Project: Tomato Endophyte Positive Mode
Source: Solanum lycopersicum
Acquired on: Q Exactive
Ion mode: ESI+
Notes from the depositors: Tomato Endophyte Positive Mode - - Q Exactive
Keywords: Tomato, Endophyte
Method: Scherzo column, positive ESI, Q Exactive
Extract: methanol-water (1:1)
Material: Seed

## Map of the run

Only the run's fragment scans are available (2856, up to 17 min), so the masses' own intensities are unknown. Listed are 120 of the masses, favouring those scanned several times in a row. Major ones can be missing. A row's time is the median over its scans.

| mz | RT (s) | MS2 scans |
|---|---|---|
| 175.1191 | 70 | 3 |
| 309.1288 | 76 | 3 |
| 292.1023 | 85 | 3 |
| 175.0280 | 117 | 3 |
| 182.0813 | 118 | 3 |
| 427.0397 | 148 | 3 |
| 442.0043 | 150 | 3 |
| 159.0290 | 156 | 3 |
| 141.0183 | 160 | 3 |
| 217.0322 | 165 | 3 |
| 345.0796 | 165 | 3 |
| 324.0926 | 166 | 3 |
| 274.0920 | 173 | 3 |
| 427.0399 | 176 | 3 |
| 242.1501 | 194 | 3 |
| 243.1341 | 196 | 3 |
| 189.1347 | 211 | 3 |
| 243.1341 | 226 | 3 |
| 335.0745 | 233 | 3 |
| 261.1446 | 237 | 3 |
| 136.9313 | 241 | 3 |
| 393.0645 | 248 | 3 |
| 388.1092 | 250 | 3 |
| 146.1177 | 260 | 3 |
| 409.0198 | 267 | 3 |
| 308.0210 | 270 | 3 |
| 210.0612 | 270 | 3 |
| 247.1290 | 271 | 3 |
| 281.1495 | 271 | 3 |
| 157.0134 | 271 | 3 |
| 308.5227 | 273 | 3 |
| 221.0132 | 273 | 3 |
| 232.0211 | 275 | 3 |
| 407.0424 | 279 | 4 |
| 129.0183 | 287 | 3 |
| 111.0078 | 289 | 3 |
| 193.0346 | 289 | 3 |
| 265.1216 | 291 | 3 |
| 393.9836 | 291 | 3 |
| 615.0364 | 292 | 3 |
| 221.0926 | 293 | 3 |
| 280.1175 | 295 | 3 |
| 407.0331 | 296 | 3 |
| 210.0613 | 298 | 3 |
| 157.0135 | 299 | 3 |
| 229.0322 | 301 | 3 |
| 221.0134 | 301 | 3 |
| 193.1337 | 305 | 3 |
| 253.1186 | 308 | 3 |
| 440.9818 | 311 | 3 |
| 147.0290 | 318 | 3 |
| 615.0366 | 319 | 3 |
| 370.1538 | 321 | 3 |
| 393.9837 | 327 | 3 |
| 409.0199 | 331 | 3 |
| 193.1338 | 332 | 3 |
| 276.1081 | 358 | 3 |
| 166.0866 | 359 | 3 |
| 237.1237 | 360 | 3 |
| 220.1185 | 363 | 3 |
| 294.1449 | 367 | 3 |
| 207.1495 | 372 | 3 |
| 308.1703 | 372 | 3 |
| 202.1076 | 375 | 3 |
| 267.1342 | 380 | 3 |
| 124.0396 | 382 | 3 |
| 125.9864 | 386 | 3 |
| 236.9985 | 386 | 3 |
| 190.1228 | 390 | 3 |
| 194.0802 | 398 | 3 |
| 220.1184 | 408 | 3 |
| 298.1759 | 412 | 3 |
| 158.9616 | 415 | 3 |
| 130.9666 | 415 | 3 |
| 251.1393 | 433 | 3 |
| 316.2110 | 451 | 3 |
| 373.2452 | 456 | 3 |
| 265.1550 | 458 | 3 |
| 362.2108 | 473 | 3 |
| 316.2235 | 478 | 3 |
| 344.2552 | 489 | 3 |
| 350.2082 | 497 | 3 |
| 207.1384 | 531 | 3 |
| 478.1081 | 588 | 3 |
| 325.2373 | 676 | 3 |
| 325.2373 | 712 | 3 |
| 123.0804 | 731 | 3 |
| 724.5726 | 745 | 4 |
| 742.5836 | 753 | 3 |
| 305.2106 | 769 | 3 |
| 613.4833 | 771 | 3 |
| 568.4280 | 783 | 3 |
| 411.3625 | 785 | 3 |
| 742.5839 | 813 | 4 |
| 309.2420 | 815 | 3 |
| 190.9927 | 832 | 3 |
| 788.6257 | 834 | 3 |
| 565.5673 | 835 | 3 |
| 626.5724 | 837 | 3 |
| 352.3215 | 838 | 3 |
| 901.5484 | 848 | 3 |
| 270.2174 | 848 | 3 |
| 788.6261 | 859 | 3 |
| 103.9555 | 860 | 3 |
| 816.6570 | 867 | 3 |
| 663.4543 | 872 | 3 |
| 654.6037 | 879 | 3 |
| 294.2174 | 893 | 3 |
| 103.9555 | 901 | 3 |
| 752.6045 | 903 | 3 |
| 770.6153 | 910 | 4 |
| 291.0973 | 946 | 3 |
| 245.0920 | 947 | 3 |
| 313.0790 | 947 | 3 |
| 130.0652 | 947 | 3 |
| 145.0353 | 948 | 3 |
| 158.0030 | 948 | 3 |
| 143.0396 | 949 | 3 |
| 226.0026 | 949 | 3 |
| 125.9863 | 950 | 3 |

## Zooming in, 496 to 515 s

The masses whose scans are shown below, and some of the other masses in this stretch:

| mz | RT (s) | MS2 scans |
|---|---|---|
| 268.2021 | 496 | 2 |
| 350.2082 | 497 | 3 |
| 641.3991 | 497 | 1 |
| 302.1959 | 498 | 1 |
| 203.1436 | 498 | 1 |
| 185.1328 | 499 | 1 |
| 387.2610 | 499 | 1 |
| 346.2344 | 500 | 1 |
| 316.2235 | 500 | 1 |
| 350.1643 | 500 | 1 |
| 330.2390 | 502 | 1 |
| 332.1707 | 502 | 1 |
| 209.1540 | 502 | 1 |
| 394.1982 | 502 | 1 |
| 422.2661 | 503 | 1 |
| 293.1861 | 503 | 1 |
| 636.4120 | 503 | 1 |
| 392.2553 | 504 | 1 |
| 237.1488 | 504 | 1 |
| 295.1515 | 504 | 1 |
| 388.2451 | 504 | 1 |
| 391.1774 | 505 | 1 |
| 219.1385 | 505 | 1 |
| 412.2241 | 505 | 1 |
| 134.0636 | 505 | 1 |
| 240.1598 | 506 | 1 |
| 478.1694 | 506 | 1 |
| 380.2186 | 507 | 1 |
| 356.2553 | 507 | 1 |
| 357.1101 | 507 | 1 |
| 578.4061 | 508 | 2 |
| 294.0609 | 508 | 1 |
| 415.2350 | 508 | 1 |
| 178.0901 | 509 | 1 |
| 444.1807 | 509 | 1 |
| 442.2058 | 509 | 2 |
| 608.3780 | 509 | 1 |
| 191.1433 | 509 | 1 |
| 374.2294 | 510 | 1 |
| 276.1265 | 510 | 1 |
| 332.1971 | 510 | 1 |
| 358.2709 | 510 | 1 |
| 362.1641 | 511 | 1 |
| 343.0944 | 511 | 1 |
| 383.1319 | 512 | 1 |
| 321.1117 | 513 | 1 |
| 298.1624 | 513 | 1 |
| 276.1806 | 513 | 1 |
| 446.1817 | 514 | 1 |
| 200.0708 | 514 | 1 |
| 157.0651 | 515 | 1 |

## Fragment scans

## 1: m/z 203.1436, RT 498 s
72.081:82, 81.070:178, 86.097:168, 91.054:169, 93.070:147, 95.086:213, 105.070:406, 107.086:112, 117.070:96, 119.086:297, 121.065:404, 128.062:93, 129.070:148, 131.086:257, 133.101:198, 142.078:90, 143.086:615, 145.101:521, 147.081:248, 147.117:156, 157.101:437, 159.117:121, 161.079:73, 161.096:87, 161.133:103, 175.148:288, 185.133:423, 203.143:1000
Neutral losses: H2O to 185.133, CO to 175.148, C2H6O to 157.101, C4H8 to 147.081. Low-mass fragments fit 161.133 C12H17+, 159.117 C12H15+, 157.101 C12H13+, 147.117 C11H15+, 145.101 C11H13+, 143.086 C11H11+, 133.101 C10H13+, 131.086 C10H11+, 129.070 C10H9+, 121.065 C8H9O+, 119.086 C9H11+, 117.070 C9H9+, 107.086 C8H11+, 105.070 C8H9+, 95.086 C7H11+, 93.070 C7H9+, 91.054 C7H7+, 81.070 C6H9+. Possible markers: 91.054 (benzyl or tropylium). No confident formula. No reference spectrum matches.

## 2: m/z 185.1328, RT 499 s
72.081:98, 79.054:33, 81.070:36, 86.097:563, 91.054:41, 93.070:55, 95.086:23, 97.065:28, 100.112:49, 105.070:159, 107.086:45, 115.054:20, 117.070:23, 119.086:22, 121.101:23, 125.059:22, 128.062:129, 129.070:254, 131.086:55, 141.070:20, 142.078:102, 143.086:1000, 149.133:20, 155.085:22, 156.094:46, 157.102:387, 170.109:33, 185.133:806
Neutral losses: C2H4 to 157.102, C3H6 to 143.086, C4H8 to 129.070. Low-mass fragments fit 157.102 C12H13+, 143.086 C11H11+, 131.086 C10H11+, 129.070 C10H9+, 105.070 C8H9+, 93.070 C7H9+. No confident formula. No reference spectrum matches.

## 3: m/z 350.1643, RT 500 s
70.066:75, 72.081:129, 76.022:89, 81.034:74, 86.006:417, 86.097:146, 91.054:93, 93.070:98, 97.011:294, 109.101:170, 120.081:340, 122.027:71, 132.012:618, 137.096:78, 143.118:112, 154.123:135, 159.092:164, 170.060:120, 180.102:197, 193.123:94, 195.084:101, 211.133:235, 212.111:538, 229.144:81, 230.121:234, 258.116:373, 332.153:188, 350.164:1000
Best ion formula, uncertain: C15H28NO6S+. This scan alone may not settle the call. Estimated probability 0.65.
Assigned peaks: m/z 70.066 C4H8N+ | m/z 72.081 C4H10N+ | m/z 76.022 C2H6NS+ | m/z 81.034 C5H5O+ | m/z 86.006 C3H4NS+ | m/z 86.097 C5H12N+ | m/z 91.054 C7H7+ | m/z 93.070 C7H9+ | m/z 97.011 C5H5S+ | m/z 109.101 C8H13+ | m/z 120.081 C8H10N+ | m/z 122.027 C3H8NO2S+ | m/z 132.012 C4H6NO2S+ | m/z 137.096 C9H13O+ | m/z 154.123 C9H16NO+ | m/z 170.060 C11H8NO+ | m/z 180.102 C10H14NO2+ | m/z 193.123 C12H17O2+ | m/z 211.133 C12H19O3+ | m/z 212.111 C11H18NOS+ | m/z 229.144 C12H21O4+ | m/z 230.121 C11H20NO2S+ | m/z 258.116 C12H20NO3S+ loss of C3H8O3 | m/z 332.153 C15H26NO5S+ loss of H2O | m/z 350.164 C15H28NO6S+ (precursor)
Chance of each structure for C15H27NO6S [M+H]+: O=C(CCCCCCCC1NC(C(=O)O)CS1)OCC(O)CO (in silico) 13% | something else 87%

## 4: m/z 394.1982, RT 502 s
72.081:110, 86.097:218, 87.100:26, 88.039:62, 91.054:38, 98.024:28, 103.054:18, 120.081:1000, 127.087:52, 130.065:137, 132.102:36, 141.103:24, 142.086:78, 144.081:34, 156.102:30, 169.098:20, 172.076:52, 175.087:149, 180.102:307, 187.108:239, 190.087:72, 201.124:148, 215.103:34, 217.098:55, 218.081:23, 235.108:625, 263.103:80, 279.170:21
C19H28N3O6+; most likely C19H27N3O6 as [M+H]+. No structure assigned. Estimated probability 0.96.
Assigned peaks: m/z 72.081 C4H10N+ | m/z 86.097 C5H12N+ | m/z 88.039 C3H6NO2+ | m/z 120.081 C8H10N+ | m/z 127.087 C6H11N2O+ | m/z 130.065 C9H8N+ | m/z 142.086 C7H12NO2+ | m/z 172.076 C11H10NO+ | m/z 175.087 C10H11N2O+ | m/z 180.102 C10H14NO2+ | m/z 187.108 C8H15N2O3+ | m/z 190.087 C11H12NO2+ | m/z 201.124 C9H17N2O3+ | m/z 217.098 C12H13N2O2+ | m/z 235.108 C12H15N2O3+ | m/z 263.103 C13H15N2O4+

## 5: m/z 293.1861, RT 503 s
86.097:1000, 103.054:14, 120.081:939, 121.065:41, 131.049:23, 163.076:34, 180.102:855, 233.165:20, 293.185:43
[M+H]+ of C16H24N2O3; probably COC(=O)C(Cc1ccccc1)NC(=O)C(N)CC(C)C or a near isomer. Estimated probability 0.70. Class: Carboxylic acids and derivatives.
Assigned peaks: m/z 86.097 C5H12N+ | m/z 120.081 C8H10N+ | m/z 121.065 C8H9O+ | m/z 180.102 C10H14NO2+ | m/z 293.185 C16H25N2O3+ (precursor)

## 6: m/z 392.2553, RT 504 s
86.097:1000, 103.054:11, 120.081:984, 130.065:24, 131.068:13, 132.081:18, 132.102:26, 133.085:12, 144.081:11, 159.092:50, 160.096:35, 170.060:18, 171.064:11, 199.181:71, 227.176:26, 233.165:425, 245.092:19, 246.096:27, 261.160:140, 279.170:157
[M+H]+ of C21H33N3O4; a weak lead is Phe-Leu-Ile, CCC(C)C(NC(=O)C(CC(C)C)NC(=O)C(N)Cc1ccccc1)C(=O)O or something close to it. Estimated probability 0.52.
Assigned peaks: m/z 86.097 C5H12N+ | m/z 120.081 C8H10N+ | m/z 159.092 C10H11N2+ | m/z 199.181 C11H23N2O+ | m/z 233.165 C14H21N2O+ | m/z 261.160 C15H21N2O2+ | m/z 279.170 C15H23N2O3+

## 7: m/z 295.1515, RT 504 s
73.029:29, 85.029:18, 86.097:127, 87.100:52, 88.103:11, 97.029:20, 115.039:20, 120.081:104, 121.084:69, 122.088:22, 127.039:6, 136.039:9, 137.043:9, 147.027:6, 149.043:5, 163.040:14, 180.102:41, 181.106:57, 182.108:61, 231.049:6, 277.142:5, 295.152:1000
Low-mass fragments fit 120.081 C8H10N+, 115.039 C5H7O3+, 97.029 C5H5O2+, 86.097 C5H12N+, 85.029 C4H5O2+, 73.029 C3H5O2+. Possible markers: 120.081 (phenylalanine immonium), 86.097 (leucine or isoleucine immonium). No confident formula. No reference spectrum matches.

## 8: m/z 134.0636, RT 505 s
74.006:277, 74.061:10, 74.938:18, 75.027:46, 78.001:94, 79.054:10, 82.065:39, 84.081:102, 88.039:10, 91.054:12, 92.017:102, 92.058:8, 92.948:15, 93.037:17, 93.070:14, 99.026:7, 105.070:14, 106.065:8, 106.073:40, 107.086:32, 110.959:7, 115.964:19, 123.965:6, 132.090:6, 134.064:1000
C5H12NOS+; most likely C5H11NOS as [M+H]+. No structure assigned. Estimated probability 0.78.
Assigned peaks: m/z 74.006 C2H4NS+ loss of C3H8O | m/z 75.027 C3H7S+ loss of C2H5NO | m/z 78.001 CH4NOS+ loss of C4H8 | m/z 82.065 C5H8N+ | m/z 84.081 C5H10N+ loss of H2OS | m/z 92.017 C2H6NOS+ loss of C3H6 | m/z 93.037 C3H9OS+ loss of C2H3N | m/z 134.064 C5H12NOS+ (precursor)
Chance of each structure for C5H11NOS [M+H]+: CC(C)CC(=N)SO (in silico) 18% | something else 82%

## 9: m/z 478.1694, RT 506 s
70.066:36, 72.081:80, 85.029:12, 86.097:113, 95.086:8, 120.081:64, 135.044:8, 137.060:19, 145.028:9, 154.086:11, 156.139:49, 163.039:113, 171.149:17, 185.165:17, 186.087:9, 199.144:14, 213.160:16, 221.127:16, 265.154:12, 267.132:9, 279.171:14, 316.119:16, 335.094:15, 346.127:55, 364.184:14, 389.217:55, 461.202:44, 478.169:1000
C23H28NO10+; most likely C23H27NO10 as [M+H]+. No structure assigned. This scan alone may not settle the call. Estimated probability 0.79.
Assigned peaks: m/z 70.066 C4H8N+ | m/z 72.081 C4H10N+ | m/z 85.029 C4H5O2+ | m/z 86.097 C5H12N+ | m/z 95.086 C7H11+ | m/z 120.081 C8H10N+ | m/z 135.044 C8H7O2+ | m/z 137.060 C8H9O2+ | m/z 145.028 C9H5O2+ | m/z 154.086 C8H12NO2+ | m/z 156.139 C9H18NO+ | m/z 163.039 C9H7O3+ | m/z 316.119 C17H18NO5+ | m/z 346.127 C15H22O9+• | m/z 478.169 C23H28NO10+ (precursor)
Chance of each structure for C23H27NO10 [M+H]+: O=C(C=Cc1ccc(O)c(O)c1)NCCc1ccc(OC2OC(CO)C(O)C(O)C2O)c(O)c1 (in silico) 7% | O=C(C=Cc1ccc(O)c(OC2OC(CO)C(O)C(O)C2O)c1)NCCc1ccc(O)c(O)c1 (in silico) 5% | something else 88%

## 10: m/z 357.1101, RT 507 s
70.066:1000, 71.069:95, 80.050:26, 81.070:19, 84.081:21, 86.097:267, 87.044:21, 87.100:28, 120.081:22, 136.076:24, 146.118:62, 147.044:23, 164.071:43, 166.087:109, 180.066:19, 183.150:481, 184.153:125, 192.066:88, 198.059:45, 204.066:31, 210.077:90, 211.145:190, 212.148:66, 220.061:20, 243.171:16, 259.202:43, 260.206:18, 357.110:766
C13H22N2NaO6S+; most likely C13H22N2O6S as [M+Na]+. No structure assigned. This ion alone may not settle the call. Estimated probability 0.71.
Assigned peaks: m/z 70.066 C4H8N+ | m/z 86.097 C5H12N+ | m/z 146.118 C7H16NO2+ | m/z 164.071 C9H10NO2+ | m/z 166.087 C9H12NO2+ | m/z 183.150 C10H19N2O+ | m/z 192.066 C10H10NO3+ | m/z 198.059 C9H12NO2S+ | m/z 210.077 C10H12NO4+ | m/z 211.145 C11H19N2O2+ | m/z 357.110 C13H22N2NaO6S+ (precursor)

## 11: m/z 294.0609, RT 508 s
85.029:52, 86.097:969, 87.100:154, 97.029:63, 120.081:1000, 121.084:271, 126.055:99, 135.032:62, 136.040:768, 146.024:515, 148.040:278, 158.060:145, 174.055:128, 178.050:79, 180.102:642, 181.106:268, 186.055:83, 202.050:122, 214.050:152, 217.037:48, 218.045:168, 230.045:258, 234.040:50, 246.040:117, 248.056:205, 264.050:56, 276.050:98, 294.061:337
Best ion formula, uncertain: C13H12NO7+. This scan alone may not settle the call.

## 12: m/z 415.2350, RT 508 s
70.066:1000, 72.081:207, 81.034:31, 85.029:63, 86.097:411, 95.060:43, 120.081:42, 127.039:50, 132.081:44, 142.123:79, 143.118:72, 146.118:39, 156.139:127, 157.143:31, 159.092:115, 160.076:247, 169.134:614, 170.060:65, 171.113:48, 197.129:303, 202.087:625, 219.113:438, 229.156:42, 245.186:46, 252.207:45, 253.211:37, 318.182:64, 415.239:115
Low-mass fragments fit 169.134 C9H17N2O+, 159.092 C10H11N2+, 156.139 C9H18NO+, 142.123 C8H16NO+, 86.097 C5H12N+, 85.029 C4H5O2+, 72.081 C4H10N+, 70.066 C4H8N+. Possible markers: 86.097 (leucine or isoleucine immonium), 70.066 (proline immonium). Ranked ion formulas (unconfirmed): C22H31N4O4+ 0.19. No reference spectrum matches.

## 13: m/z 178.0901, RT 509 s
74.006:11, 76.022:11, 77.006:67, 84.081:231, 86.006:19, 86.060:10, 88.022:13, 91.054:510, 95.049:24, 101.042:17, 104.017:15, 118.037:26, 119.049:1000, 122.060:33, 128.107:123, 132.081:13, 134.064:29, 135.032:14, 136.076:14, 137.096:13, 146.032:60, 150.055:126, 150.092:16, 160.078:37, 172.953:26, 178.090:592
Best ion formula, uncertain: C7H16NO2S+. The call may need more than this one scan.

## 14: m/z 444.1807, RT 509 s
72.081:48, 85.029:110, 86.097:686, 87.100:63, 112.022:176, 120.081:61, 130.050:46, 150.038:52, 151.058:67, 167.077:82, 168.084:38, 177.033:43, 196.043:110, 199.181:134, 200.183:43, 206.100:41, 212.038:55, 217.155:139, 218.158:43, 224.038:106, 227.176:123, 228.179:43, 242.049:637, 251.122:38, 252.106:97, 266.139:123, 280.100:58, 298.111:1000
Best ion formula, uncertain: C19H30N3O7S+. Estimated probability 0.50.
Assigned peaks: m/z 72.081 C4H10N+ | m/z 85.029 C4H5O2+ | m/z 86.097 C5H12N+ | m/z 112.022 C5H6NS+ | m/z 120.081 C8H10N+ | m/z 130.050 C5H8NO3+ | m/z 150.038 C8H8NS+ | m/z 151.058 C9H11S+ | m/z 196.043 C9H10NO2S+ | m/z 199.181 C11H23N2O+ | m/z 206.100 C12H16NS+ | m/z 212.038 C9H10NO3S+ | m/z 217.155 C10H21N2O3+ | m/z 224.038 C10H10NO3S+ | m/z 227.176 C12H23N2O2+ | m/z 242.049 C10H12NO4S+ | m/z 252.106 C13H18NO2S+ | m/z 266.139 C14H20NO4+ | m/z 280.100 C14H18NO3S+ | m/z 298.111 C14H20NO4S+

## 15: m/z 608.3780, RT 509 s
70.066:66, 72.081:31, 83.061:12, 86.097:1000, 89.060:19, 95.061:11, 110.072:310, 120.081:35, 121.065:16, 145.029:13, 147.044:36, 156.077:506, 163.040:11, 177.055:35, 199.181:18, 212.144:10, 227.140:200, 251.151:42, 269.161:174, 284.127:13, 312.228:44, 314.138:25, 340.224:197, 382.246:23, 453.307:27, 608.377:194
C29H50N7O7+; most likely C29H49N7O7 as [M+H]+. No structure assigned. Estimated probability 0.73.
Assigned peaks: m/z 70.066 C4H8N+ | m/z 86.097 C5H12N+ | m/z 110.072 C5H8N3+ | m/z 156.077 C6H10N3O2+ | m/z 227.140 C11H19N2O3+ | m/z 251.151 C12H19N4O2+ | m/z 312.228 C16H30N3O3+ | m/z 608.377 C29H50N7O7+ (precursor)

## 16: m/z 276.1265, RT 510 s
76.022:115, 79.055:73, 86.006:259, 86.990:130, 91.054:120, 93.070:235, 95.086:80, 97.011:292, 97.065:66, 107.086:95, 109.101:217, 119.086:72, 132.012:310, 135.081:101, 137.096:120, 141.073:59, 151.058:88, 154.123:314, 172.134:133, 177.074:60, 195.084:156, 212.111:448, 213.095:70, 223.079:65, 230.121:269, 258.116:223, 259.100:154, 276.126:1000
Tentatively 2-(7-carboxyheptyl)-1,3-thiazolidine-4-carboxylic acid, O=C(O)CCCCCCCC1NC(C(=O)O)CS1 (C12H21NO4S, [M+H]+). Estimated probability 0.68. Class: Carboxylic acids and derivatives.
Assigned peaks: m/z 76.022 C2H6NS+ | m/z 79.055 C6H7+ | m/z 86.006 C3H4NS+ | m/z 86.990 C3H3OS+ | m/z 91.054 C7H7+ | m/z 93.070 C7H9+ | m/z 95.086 C7H11+ | m/z 97.011 C5H5S+ | m/z 97.065 C6H9O+ | m/z 107.086 C8H11+ | m/z 109.101 C8H13+ | m/z 119.086 C9H11+ | m/z 132.012 C4H6NO2S+ | m/z 135.081 C9H11O+ | m/z 137.096 C9H13O+ | m/z 141.073 C8H13S+ | m/z 151.058 C9H11S+ | m/z 154.123 C9H16NO+ | m/z 172.134 C9H18NO2+ | m/z 177.074 C11H13S+ | m/z 195.084 C11H15OS+ | m/z 212.111 C11H18NOS+ loss of CH2O2 + H2O | m/z 213.095 C11H17O2S+ loss of CH5NO2 | m/z 223.079 C12H15O2S+ loss of 2 H2O + NH3 | m/z 230.121 C11H20NO2S+ loss of CH2O2 | m/z 258.116 C12H20NO3S+ loss of H2O | m/z 259.100 C12H19O4S+ loss of NH3 | m/z 276.126 C12H22NO4S+ (precursor)
Chance of each structure for C12H21NO4S [M+H]+: 2-(7-carboxyheptyl)-1,3-thiazolidine-4-carboxylic acid, O=C(O)CCCCCCCC1NC(C(=O)O)CS1 68% | something else 32%

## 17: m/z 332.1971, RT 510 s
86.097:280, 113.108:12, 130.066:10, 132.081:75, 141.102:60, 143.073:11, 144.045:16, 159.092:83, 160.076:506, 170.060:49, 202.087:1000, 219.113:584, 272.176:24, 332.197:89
[M+H]+ of C18H25N3O3; a weak lead is COC(=O)C(Cc1c[nH]c2ccccc12)NC(=O)C(N)CC(C)C or something close to it. Estimated probability 0.61. Class: Carboxylic acids and derivatives.
Assigned peaks: m/z 86.097 C5H12N+ | m/z 132.081 C9H10N+ | m/z 141.102 C7H13N2O+ | m/z 159.092 C10H11N2+ | m/z 160.076 C10H10NO+ | m/z 170.060 C11H8NO+ | m/z 202.087 C12H12NO2+ | m/z 219.113 C12H15N2O2+ | m/z 332.197 C18H26N3O3+ (precursor)

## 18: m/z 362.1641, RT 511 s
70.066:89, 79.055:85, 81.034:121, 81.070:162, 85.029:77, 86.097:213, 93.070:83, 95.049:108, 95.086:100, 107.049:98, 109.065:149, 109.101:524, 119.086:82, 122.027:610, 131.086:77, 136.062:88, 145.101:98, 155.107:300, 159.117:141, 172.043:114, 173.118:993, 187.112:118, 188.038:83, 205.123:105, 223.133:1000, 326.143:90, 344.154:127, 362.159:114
Best ion formula, uncertain: C16H28NO6S+. Estimated probability 0.52.
Assigned peaks: m/z 70.066 C4H8N+ | m/z 79.055 C6H7+ | m/z 81.034 C5H5O+ | m/z 81.070 C6H9+ | m/z 85.029 C4H5O2+ | m/z 86.097 C5H12N+ | m/z 93.070 C7H9+ | m/z 95.049 C6H7O+ | m/z 95.086 C7H11+ | m/z 107.049 C7H7O+ | m/z 109.065 C7H9O+ | m/z 109.101 C8H13+ | m/z 119.086 C9H11+ | m/z 122.027 C3H8NO2S+ | m/z 131.086 C10H11+ | m/z 145.101 C11H13+ | m/z 155.107 C9H15O2+ | m/z 159.117 C12H15+ | m/z 172.043 C7H10NO2S+ | m/z 173.118 C9H17O3+ | m/z 187.112 C13H15O+ | m/z 188.038 C7H10NO3S+ | m/z 205.123 C13H17O2+ | m/z 223.133 C13H19O3+ | m/z 326.143 C16H24NO4S+ loss of 2 H2O | m/z 344.154 C16H26NO5S+ loss of H2O

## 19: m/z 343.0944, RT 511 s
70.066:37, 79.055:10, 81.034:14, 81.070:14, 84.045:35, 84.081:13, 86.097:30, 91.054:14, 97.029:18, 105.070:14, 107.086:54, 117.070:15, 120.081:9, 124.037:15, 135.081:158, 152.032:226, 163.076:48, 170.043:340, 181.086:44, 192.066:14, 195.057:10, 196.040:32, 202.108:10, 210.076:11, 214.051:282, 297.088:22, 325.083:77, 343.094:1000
C12H20N2NaO6S+; most likely C12H20N2O6S as [M+Na]+. No structure assigned. Estimated probability 0.78.
Assigned peaks: m/z 70.066 C4H8N+ | m/z 81.034 C5H5O+ | m/z 81.070 C6H9+ | m/z 84.045 C4H6NO+ | m/z 86.097 C5H12N+ | m/z 91.054 C7H7+ | m/z 97.029 C5H5O2+ | m/z 105.070 C8H9+ | m/z 107.086 C8H11+ | m/z 117.070 C9H9+ | m/z 124.037 C4H7NNaO2+ | m/z 135.081 C9H11O+ | m/z 152.032 C5H7NNaO3+ | m/z 163.076 C10H11O2+ | m/z 170.043 C5H9NNaO4+ | m/z 181.086 C10H13O3+ | m/z 196.040 C7H11NNaO2S+ | m/z 214.051 C7H13NNaO3S+ | m/z 297.088 C11H18N2NaO4S+ loss of CH2O2 | m/z 325.083 C12H18N2NaO5S+ loss of H2O | m/z 343.094 C12H20N2NaO6S+ (precursor)

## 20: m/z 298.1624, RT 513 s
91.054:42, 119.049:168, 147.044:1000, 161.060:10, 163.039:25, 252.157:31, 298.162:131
Best ion formula, uncertain: C13H25NNaO5+. This ion alone may not settle the call. Estimated probability 0.62.
Assigned peaks: m/z 91.054 C7H7+ | m/z 119.049 C8H7O+ | m/z 147.044 C9H7O2+ | m/z 298.162 C13H25NNaO5+ (precursor)

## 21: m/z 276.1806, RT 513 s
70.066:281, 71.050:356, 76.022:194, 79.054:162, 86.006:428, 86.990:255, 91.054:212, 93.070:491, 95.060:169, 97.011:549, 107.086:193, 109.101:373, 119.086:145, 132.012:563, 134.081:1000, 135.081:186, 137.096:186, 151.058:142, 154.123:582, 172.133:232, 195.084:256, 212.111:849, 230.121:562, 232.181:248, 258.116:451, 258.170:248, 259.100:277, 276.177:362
Best ion formula, uncertain: C13H26NO5+. Estimated probability 0.50.
Assigned peaks: m/z 70.066 C4H8N+ | m/z 71.050 C4H7O+ | m/z 79.054 C6H7+ | m/z 91.054 C7H7+ | m/z 93.070 C7H9+ | m/z 107.086 C8H11+ | m/z 109.101 C8H13+ | m/z 119.086 C9H11+ | m/z 134.081 C5H12NO3+ | m/z 135.081 C9H11O+ | m/z 137.096 C9H13O+ | m/z 154.123 C9H16NO+ | m/z 172.133 C9H18NO2+ | m/z 258.170 C13H24NO4+ loss of H2O

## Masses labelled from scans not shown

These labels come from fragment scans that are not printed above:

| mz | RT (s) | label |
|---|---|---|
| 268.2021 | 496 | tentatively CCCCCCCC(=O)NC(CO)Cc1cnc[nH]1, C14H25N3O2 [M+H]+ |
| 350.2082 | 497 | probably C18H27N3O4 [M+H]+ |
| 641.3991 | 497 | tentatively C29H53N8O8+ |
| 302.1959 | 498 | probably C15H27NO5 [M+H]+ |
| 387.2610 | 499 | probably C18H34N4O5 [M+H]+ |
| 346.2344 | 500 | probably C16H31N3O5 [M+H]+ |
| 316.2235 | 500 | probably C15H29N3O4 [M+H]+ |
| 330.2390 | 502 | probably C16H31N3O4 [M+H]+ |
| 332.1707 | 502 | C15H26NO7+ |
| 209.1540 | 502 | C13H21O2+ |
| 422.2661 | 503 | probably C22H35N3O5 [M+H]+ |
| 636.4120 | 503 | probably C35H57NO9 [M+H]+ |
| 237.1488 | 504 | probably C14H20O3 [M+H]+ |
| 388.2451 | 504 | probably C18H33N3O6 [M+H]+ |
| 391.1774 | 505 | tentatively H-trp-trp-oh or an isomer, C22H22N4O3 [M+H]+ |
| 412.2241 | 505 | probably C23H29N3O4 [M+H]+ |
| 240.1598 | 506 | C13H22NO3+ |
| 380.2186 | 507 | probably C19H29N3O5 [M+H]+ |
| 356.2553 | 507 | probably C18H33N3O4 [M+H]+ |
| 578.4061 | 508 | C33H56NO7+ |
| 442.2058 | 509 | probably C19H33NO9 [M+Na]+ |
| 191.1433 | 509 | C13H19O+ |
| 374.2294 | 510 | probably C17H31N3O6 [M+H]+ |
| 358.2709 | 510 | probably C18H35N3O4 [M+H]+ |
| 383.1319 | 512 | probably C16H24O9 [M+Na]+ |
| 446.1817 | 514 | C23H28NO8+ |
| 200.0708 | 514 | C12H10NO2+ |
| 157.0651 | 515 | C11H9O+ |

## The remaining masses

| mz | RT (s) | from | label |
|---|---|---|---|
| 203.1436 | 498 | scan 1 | unknown |
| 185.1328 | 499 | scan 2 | unknown |
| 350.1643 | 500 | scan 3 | tentatively C15H28NO6S+ |
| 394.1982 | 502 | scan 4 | probably C19H27N3O6 [M+H]+ |
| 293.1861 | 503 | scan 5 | likely COC(=O)C(Cc1ccccc1)NC(=O)C(N)CC(C)C or an isomer, C16H24N2O3 [M+H]+ |
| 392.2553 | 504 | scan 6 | tentatively Phe-Leu-Ile or an isomer, C21H33N3O4 [M+H]+ |
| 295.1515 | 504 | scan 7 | unknown |
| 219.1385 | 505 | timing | probably [M+H-H2O]+ of the molecule that gives 237.1488 (C14H20O3) |
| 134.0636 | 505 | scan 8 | probably C5H11NOS [M+H]+ |
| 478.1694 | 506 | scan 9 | probably C23H27NO10 [M+H]+ |
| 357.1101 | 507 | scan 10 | probably C13H22N2O6S [M+Na]+ |
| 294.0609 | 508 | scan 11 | tentatively C13H12NO7+ |
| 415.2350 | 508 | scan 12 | unknown |
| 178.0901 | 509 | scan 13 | tentatively C7H16NO2S+ |
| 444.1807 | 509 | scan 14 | tentatively C19H30N3O7S+ |
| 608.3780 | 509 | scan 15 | probably C29H49N7O7 [M+H]+ |
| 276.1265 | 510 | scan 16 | tentatively 2-(7-carboxyheptyl)-1,3-thiazolidine-4-carboxylic acid, C12H21NO4S [M+H]+ |
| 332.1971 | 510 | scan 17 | tentatively COC(=O)C(Cc1c[nH]c2ccccc12)NC(=O)C(N)CC(C)C or an isomer, C18H25N3O3 [M+H]+ |
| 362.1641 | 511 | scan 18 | tentatively C16H28NO6S+ |
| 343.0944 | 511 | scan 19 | probably C12H20N2O6S [M+Na]+ |
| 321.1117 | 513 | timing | probably [M+H]+ of the molecule that gives 343.0944 (C12H20N2O6S) |
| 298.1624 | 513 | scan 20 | tentatively C13H25NNaO5+ |
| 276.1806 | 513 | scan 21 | tentatively C13H26NO5+ |

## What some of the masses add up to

- At 504 s, 2 masses probably come from one molecule, C14H20O3: 237.1488 [M+H]+ and 219.1385 [M+H-H2O]+.
- At 511 s, 2 masses probably come from one molecule, C12H20N2O6S: 343.0944 [M+Na]+ and 321.1117 [M+H]+.